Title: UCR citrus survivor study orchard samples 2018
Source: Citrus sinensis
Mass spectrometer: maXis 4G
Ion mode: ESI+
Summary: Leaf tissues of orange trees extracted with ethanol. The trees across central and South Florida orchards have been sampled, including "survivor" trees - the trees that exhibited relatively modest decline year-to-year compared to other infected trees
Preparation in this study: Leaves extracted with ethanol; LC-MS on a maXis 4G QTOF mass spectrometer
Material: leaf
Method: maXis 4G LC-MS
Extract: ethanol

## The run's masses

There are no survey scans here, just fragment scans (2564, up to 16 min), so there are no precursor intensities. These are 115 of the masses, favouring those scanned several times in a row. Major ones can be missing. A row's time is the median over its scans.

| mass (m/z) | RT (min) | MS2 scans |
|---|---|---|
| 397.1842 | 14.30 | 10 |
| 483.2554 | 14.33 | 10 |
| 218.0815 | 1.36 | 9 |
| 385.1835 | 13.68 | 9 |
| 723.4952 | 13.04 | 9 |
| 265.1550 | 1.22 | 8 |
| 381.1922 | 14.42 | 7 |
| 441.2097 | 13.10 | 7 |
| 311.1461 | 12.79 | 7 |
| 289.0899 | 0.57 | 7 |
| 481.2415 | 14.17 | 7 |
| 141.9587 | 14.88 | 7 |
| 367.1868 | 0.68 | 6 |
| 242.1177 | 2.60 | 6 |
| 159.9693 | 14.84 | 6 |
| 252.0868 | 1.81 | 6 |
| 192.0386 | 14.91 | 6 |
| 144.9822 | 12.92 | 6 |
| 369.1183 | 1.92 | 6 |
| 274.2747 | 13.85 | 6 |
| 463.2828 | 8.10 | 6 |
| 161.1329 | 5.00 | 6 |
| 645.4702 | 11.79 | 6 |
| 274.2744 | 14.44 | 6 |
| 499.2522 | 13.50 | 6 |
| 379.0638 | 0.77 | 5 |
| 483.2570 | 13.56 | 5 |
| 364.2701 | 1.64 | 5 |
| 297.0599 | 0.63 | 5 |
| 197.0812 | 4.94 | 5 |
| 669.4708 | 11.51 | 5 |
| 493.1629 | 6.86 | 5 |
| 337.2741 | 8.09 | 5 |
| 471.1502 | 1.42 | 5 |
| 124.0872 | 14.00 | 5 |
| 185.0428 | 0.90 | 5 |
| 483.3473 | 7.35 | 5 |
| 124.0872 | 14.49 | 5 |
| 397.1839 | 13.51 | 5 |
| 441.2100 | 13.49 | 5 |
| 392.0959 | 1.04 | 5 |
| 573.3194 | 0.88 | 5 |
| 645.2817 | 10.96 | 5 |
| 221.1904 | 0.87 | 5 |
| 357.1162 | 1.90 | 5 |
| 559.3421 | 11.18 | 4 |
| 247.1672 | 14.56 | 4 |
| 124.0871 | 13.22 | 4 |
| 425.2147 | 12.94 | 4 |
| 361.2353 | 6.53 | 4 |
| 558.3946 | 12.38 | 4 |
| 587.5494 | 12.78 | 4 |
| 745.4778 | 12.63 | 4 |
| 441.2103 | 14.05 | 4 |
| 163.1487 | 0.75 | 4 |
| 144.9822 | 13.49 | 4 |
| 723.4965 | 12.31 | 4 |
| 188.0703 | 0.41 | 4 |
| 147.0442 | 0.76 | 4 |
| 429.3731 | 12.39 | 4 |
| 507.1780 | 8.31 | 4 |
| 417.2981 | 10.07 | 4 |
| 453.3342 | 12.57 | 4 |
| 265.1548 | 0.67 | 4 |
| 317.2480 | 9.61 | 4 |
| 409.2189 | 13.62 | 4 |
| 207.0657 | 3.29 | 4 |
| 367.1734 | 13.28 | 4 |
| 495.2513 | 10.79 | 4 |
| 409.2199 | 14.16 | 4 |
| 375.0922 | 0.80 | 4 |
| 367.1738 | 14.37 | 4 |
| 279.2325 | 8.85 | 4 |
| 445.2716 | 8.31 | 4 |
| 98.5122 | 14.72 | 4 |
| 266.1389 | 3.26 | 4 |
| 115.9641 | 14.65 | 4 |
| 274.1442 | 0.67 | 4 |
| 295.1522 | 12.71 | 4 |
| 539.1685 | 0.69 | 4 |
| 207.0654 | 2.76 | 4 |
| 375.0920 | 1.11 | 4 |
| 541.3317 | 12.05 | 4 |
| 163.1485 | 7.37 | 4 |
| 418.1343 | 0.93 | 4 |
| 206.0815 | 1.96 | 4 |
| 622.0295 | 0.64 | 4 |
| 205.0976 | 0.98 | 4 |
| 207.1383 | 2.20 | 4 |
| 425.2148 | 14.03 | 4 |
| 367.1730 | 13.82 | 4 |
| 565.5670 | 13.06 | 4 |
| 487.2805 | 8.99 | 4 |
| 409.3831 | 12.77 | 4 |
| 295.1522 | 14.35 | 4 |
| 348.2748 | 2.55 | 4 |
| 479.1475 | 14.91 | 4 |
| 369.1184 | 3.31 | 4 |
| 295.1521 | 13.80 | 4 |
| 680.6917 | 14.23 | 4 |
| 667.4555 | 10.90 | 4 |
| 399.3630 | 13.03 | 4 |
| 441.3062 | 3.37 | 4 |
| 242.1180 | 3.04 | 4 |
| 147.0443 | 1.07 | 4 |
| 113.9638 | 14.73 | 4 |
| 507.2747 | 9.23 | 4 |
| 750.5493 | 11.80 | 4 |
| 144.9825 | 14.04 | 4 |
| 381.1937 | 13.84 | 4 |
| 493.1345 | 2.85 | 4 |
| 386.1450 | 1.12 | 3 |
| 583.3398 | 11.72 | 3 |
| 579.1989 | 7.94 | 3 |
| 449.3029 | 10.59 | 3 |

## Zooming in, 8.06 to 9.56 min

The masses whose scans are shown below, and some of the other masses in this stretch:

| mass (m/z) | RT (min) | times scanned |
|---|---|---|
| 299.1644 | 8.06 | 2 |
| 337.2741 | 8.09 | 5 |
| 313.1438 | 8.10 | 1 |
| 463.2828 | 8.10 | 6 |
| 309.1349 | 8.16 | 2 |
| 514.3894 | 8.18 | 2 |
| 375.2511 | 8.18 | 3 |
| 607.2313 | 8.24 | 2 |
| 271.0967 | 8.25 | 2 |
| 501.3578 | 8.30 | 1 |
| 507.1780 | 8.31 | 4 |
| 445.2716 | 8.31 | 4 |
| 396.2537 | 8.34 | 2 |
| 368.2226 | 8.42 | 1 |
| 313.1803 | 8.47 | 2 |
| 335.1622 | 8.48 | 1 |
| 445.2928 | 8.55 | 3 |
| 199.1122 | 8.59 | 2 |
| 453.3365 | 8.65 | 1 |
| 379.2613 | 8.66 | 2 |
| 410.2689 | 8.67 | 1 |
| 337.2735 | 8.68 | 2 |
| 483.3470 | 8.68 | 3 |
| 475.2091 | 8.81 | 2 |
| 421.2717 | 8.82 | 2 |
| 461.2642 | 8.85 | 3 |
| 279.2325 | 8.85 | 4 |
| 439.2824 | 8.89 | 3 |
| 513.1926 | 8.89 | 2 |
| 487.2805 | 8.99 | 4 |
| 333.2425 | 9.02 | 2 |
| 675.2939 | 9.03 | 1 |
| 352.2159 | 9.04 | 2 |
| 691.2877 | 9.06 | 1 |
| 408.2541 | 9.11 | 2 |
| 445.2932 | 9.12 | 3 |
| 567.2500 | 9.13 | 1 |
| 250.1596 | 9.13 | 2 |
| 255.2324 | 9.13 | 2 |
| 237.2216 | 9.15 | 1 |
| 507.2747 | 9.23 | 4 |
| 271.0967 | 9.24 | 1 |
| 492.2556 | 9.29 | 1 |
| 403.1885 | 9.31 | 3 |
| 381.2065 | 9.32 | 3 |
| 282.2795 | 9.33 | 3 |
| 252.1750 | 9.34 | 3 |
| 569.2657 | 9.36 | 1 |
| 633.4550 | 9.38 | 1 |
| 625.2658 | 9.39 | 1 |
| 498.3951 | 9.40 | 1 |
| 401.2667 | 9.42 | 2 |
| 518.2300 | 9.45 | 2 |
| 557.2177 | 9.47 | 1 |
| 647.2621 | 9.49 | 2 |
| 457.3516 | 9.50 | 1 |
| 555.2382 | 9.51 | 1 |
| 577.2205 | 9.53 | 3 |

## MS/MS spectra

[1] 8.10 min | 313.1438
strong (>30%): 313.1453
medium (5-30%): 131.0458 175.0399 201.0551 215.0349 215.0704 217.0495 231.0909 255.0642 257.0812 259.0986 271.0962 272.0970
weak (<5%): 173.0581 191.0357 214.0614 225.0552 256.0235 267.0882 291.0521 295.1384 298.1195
Ion C19H21O4+, likely [M+H]+ of C19H20O4; structure open.

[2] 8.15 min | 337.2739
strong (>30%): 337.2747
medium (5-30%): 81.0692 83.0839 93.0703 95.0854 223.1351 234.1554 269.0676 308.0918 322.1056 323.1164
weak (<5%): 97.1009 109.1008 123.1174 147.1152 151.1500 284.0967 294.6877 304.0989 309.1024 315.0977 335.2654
Tentative composition C21H37O3+.

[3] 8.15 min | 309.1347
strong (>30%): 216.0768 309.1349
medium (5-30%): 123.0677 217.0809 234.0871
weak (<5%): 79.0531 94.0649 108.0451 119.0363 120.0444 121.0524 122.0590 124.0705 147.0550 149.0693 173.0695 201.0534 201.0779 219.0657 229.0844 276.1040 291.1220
Ion C17H17N4O2+, likely [M+H]+ of C17H16N4O2; structure open.
Assigned peaks:
94.0649 C6H8N+
108.0451 C6H6NO+
120.0444 C7H6NO+
123.0677 C7H9NO+•
147.0550 C8H7N2O+
216.0768 C11H10N3O2+ (C6H7N lost)
309.1349 C17H17N4O2+ precursor
Possible structures for C17H16N4O2 [M+H]+ (probability):
COc1ccccc1N=NC1C(=O)N(c2ccccc2)N=C1C (0.21)
something else (0.79)

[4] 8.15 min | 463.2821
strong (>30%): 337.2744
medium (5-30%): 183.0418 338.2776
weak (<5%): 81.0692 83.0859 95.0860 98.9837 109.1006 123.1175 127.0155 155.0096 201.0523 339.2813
[M+H]+ of C23H43O7P; a weak lead is CCCCCC=CCC=CCCCCCCCC(=O)OCC(O)COP(=O)(O)OCC or something close to it. Class: Glycerophospholipids.
Assigned peaks:
95.0860 C7H11+
155.0096 C3H8O5P+
183.0418 C5H12O5P+
201.0523 C5H14O6P+
337.2744 C21H37O3+
Possible structures for C23H43O7P [M+H]+ (probability):
CCCCCC=CCC=CCCCCCCCC(=O)OCC(O)COP(=O)(O)OCC (0.41)
CCCCCC=CCC=CCCCCCCCC(=O)OC(CO)COP(=O)(O)OCC (in silico) (0.05)
something else (0.54)

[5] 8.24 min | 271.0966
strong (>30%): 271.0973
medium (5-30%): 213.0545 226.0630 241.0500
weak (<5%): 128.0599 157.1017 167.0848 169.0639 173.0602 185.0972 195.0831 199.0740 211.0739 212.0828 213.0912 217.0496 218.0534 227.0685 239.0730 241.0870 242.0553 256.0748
Ion formula C16H15O4+; adduct and structure open. This scan alone may not settle the call.
Assigned peaks:
157.1017 C12H13+
167.0848 C13H11+
173.0602 C11H9O2+ (C5H6O2 lost)
185.0972 C13H13O+ (C3H2O3 lost)
212.0828 C14H12O2+•
213.0545 C13H9O3+ (C3H6O lost)
213.0912 C14H13O2+ (C2H2O2 lost)
217.0496 C12H9O4+ (C4H6 lost)
226.0630 C14H10O3+•
241.0500 C14H9O4+ (C2H6 lost)
241.0870 C15H13O3+ (CH2O lost)
271.0973 C16H15O4+ precursor

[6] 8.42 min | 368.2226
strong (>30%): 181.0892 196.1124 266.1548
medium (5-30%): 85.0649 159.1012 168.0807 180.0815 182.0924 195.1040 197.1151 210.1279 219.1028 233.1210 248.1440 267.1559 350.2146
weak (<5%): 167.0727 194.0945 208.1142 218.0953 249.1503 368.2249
Ion formula C23H30NO3+; adduct and structure open.
Assigned peaks:
85.0649 C5H9O+
159.1012 C8H15O3+
168.0807 C12H10N+
180.0815 C13H10N+
181.0892 C13H11N+•
196.1124 C14H14N+
210.1279 C15H16N+
219.1028 C13H15O3+
248.1440 C18H18N+
266.1548 C18H20NO+
368.2249 C23H30NO3+ precursor

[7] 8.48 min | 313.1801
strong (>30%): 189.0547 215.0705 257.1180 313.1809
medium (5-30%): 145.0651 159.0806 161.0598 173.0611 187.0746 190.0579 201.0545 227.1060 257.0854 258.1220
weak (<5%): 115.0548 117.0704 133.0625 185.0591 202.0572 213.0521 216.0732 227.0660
Ion C20H25O3+, likely [M+H]+ of C20H24O3; structure open.
Assigned peaks:
145.0651 C10H9O+
159.0806 C11H11O+
161.0598 C10H9O2+
185.0591 C12H9O2+
187.0746 C12H11O2+
189.0547 C11H9O3+
201.0545 C12H9O3+
215.0705 C13H11O3+ (C7H14 lost)
227.1060 C15H15O2+ (C5H10O lost)
257.1180 C16H17O3+ (C4H8 lost)
313.1809 C20H25O3+ precursor

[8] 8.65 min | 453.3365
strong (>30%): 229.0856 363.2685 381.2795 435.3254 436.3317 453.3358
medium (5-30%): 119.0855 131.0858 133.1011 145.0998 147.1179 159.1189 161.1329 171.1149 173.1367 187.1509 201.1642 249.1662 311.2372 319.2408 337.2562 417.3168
Ion formula C30H45O3+; adduct and structure open.
Assigned peaks:
119.0855 C9H11+
131.0858 C10H11+
133.1011 C10H13+
147.1179 C11H15+
161.1329 C12H17+
201.1642 C15H21+
229.0856 C14H13O3+
311.2372 C22H31O+
363.2685 C26H35O+ (C4H10O2 lost)
381.2795 C26H37O2+ (C4H8O lost)
417.3168 C30H41O+ (2 H2O lost)
435.3254 C30H43O2+ (H2O lost)
453.3358 C30H45O3+ precursor

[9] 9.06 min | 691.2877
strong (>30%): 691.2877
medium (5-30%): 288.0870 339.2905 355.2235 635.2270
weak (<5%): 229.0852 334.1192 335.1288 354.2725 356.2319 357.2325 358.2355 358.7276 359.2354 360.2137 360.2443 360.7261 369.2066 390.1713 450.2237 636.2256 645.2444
Precursor loses C2H6O to 645.2444.

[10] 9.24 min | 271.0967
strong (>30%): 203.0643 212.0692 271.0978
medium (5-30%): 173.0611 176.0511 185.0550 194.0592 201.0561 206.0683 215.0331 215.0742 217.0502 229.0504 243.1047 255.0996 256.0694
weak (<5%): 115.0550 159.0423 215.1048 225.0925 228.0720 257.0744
Ion formula C16H15O4+; adduct and structure open. This scan alone may not settle the call.

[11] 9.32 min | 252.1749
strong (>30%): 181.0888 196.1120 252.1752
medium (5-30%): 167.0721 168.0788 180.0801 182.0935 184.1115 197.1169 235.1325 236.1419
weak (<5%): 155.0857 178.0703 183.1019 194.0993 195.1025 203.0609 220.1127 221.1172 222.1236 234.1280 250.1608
Ion C18H22N+, likely [M+H]+ of C18H21N; structure open. Class: Indoles and derivatives.
Assigned peaks:
155.0857 C12H11+ (C6H11N lost)
180.0801 C13H10N+ (C5H12 lost)
181.0888 C13H11N+•
184.1115 C13H14N+ (C5H8 lost)
196.1120 C14H14N+ (C4H8 lost)
252.1752 C18H22N+ precursor

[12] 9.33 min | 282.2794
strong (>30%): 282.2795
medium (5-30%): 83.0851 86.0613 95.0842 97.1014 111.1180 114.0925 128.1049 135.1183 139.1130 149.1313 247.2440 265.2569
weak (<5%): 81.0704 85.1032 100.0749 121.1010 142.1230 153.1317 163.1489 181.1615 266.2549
Ion formula C18H36NO+; adduct and structure open. This scan alone may not settle the call.

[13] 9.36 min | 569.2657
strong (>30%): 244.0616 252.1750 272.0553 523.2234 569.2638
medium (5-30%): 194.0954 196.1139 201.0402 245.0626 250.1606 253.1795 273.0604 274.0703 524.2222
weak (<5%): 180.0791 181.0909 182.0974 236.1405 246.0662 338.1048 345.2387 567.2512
Tentative composition C34H37N2O6+.
Assigned peaks:
182.0974 C13H12N+
201.0402 C8H9O6+
244.0616 C13H10NO4+
252.1750 C18H22N+
272.0553 C14H10NO5+
274.0703 C14H12NO5+
523.2234 C32H31N2O5+ (C2H6O lost)
569.2638 C34H37N2O6+ precursor

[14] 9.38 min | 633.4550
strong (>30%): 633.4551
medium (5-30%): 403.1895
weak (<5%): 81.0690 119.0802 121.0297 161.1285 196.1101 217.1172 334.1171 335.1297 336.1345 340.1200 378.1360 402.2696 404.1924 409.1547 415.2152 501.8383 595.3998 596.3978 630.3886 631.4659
Low-mass fragments fit 161.1285 C7H17N2O2+.

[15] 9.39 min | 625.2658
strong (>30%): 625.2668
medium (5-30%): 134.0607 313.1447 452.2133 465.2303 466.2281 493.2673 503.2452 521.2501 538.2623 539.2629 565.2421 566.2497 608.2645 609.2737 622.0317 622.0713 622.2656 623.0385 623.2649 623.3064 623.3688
Tentative composition C35H37N4O7+. This scan alone may not settle the call.

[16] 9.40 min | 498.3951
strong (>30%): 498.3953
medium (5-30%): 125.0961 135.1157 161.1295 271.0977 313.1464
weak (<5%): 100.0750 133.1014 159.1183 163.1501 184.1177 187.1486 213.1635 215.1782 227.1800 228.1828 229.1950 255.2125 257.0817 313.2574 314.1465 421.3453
Tentative composition C32H52NO3+. This scan alone may not settle the call.

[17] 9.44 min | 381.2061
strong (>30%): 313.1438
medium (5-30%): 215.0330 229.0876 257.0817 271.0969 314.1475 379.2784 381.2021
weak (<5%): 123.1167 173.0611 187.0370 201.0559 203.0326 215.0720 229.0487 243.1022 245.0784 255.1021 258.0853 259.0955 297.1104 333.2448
Ion C24H29O4+, likely [M+H]+ of C24H28O4; structure open. Class: Coumarins and derivatives.
Assigned peaks:
243.1022 C15H15O3+
257.0817 C15H13O4+
271.0969 C16H15O4+
313.1438 C19H21O4+ (C5H8 lost)
381.2021 C24H29O4+ precursor
Possible structures for C24H28O4 [M+H]+ (probability):
Ponfolin, C=CC(C)(C)Oc1c2c(c(C(C)(C)C=C)c3oc(=O)ccc13)OC(C)(C)C=C2 (0.48)
Clausarin, C=CC(C)(C)c1cc2c(O)c3c(c(C(C)(C)C=C)c2oc1=O)OC(C)(C)C=C3 (0.06)
something else (0.46)

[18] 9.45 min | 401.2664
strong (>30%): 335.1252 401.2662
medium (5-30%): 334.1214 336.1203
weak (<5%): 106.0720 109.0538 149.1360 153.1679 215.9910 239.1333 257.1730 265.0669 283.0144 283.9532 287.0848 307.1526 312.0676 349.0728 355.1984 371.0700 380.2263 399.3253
Ion formula C23H38NaO4+; adduct and structure open. This ion alone may not settle the call.

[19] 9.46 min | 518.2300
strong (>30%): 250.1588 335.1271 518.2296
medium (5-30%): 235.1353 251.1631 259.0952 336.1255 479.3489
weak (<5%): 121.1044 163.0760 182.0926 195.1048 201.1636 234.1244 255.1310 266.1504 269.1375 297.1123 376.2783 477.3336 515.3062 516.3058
Tentative composition C32H33NNaO4+. This ion alone may not settle the call.
Assigned peaks:
163.0760 C10H11O2+
201.1636 C15H21+
235.1353 C17H17N+•
250.1588 C18H20N+
259.0952 C13H16NaO4+
297.1123 C18H17O4+
335.1271 C21H19O4+
518.2296 C32H33NNaO4+ precursor

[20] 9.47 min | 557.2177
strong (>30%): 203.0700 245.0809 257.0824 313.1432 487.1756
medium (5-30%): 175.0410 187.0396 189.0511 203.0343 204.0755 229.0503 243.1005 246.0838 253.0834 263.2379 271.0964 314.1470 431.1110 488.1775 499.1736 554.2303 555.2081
Ion C33H33O8+, likely [M+H]+ of C33H32O8; structure open.
Assigned peaks:
187.0396 C11H7O3+
203.0343 C11H7O4+
203.0700 C12H11O3+
229.0503 C13H9O4+
245.0809 C14H13O4+
271.0964 C16H15O4+
313.1432 C19H21O4+
487.1756 C29H27O7+ (C4H6O lost)

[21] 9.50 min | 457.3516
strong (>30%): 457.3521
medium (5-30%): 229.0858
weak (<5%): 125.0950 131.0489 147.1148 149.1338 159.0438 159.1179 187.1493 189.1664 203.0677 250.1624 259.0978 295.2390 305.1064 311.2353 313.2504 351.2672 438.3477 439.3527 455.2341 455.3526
Tentative composition C24H50NaO6+. This ion alone may not settle the call.

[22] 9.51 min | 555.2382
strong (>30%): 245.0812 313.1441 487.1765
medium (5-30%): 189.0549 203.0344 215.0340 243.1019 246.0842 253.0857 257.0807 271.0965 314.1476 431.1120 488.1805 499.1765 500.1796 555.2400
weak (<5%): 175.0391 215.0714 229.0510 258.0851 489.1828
Ion C34H35O7+, likely [M+H]+ of C34H34O7; structure open.
Assigned peaks:
175.0391 C10H7O3+
189.0549 C11H9O3+
203.0344 C11H7O4+
215.0340 C12H7O4+
243.1019 C15H15O3+
245.0812 C14H13O4+
253.0857 C16H13O3+
257.0807 C15H13O4+
271.0965 C16H15O4+
313.1441 C19H21O4+
431.1120 C25H19O7+
487.1765 C29H27O7+ (C5H8 lost)
499.1765 C30H27O7+ (C4H8 lost)
555.2400 C34H35O7+ precursor

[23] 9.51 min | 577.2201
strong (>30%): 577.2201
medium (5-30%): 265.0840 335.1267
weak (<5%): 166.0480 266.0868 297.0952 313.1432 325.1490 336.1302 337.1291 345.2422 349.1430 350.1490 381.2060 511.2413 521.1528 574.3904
Comes out with scan 22, and the two masses fit one molecule, C34H34O7, as [M+H]+ there and [M+Na]+ here. That would make the ion C34H34NaO7+.
Assigned peaks:
265.0840 C15H14NaO3+
335.1267 C19H20NaO4+
349.1430 C22H21O4+
381.2060 C24H29O4+
577.2201 C34H34NaO7+ precursor
Possible structures for C34H34O7 [M+Na]+ (probability):
C=CC(C)(C)c1c2c3c(c4ccc(=O)oc14)OC(C)(C=Cc1c(OC)ccc4ccc(=O)oc14)CC3CC(C)(C)O2 (0.12)
C=CC(C)(C)c1c2c3c(c4ccc(=O)oc14)OC(C)(C=Cc1cc4ccc(=O)oc4cc1OC)CC3CC(C)(C)O2 (in silico) (0.07)
something else (0.81)

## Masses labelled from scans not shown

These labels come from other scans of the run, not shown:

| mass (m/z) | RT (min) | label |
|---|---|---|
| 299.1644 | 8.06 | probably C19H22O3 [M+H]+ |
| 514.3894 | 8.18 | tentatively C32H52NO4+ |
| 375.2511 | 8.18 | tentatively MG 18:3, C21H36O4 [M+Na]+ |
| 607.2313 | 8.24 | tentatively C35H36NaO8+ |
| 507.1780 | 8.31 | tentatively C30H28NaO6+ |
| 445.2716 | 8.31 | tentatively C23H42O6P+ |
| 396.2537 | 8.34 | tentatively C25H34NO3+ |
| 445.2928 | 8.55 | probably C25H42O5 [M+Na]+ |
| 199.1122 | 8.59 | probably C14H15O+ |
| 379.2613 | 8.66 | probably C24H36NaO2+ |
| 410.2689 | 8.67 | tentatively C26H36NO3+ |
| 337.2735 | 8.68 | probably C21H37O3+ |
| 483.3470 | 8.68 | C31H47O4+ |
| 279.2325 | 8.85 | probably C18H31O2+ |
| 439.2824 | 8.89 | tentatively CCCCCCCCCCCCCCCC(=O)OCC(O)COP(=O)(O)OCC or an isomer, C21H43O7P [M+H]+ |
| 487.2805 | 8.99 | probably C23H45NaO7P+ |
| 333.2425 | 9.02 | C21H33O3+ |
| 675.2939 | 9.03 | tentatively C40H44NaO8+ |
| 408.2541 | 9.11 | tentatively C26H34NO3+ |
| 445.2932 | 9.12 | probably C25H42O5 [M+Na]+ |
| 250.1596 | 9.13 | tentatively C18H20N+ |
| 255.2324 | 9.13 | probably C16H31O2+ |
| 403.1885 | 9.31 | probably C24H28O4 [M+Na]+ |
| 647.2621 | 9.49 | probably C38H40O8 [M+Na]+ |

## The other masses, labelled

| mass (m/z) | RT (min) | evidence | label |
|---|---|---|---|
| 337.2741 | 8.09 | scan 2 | tentatively C21H37O3+ |
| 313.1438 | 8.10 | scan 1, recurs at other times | probably C19H20O4 [M+H]+ (perhaps background, or a peak's tail) |
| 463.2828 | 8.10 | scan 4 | tentatively CCCCCC=CCC=CCCCCCCCC(=O)OCC(O)COP(=O)(O)OCC or an isomer, C23H43O7P [M+H]+ |
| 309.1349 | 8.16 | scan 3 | probably C17H16N4O2 [M+H]+ |
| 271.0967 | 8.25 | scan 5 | probably C16H15O4+ |
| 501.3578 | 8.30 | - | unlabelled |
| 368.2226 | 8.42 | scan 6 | C23H30NO3+ |
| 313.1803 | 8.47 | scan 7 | probably C20H24O3 [M+H]+ |
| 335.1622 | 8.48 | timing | probably [M+Na]+ of the molecule that gives 313.1803 (C20H24O3) |
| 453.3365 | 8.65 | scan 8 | C30H45O3+ |
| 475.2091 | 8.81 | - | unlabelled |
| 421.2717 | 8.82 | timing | probably [M+H-H2O]+ of the molecule that gives 439.2824 (tentatively CCCCCCCCCCCCCCCC(=O)OCC(O)COP(=O)(O)OCC or an isomer) |
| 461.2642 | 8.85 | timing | probably [M+Na]+ of the molecule that gives 439.2824 (tentatively CCCCCCCCCCCCCCCC(=O)OCC(O)COP(=O)(O)OCC or an isomer) |
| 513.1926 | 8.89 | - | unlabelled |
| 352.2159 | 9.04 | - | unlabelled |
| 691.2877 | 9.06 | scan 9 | unlabelled |
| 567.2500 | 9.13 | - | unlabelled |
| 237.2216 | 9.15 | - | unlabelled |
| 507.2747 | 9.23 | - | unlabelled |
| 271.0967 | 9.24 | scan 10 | probably C16H15O4+ |
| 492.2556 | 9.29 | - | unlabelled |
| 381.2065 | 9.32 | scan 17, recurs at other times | probably C24H28O4 [M+H]+ (perhaps background, or a peak's tail) |
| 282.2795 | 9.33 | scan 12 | probably C18H36NO+ |
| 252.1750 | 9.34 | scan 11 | probably C18H21N [M+H]+ |
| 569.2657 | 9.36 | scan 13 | tentatively C34H37N2O6+ |
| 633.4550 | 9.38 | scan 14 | unlabelled |
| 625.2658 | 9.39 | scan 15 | tentatively C35H37N4O7+ |
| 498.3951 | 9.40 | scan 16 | tentatively C32H52NO3+ |
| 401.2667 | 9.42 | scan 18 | probably C23H38NaO4+ |
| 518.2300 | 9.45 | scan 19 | tentatively C32H33NNaO4+ |
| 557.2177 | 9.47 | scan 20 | probably C33H32O8 [M+H]+ |
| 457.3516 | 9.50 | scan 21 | tentatively C24H50NaO6+ |
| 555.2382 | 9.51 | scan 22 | probably C34H34O7 [M+H]+ |
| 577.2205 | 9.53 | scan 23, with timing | probably [M+Na]+ of the molecule that gives 555.2382 (C34H34O7) |

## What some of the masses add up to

- At 8.47 min, 2 masses probably come from one molecule, C20H24O3: 313.1803 [M+H]+ and 335.1622 [M+Na]+.
- At 8.89 min, 3 masses probably come from one molecule, tentatively CCCCCCCCCCCCCCCC(=O)OCC(O)COP(=O)(O)OCC or an isomer (C21H43O7P): 439.2824 [M+H]+, 461.2642 [M+Na]+ and 421.2717 [M+H-H2O]+.
- At 9.51 min, 2 masses probably come from one molecule, C34H34O7: 555.2382 [M+H]+ and 577.2205 [M+Na]+.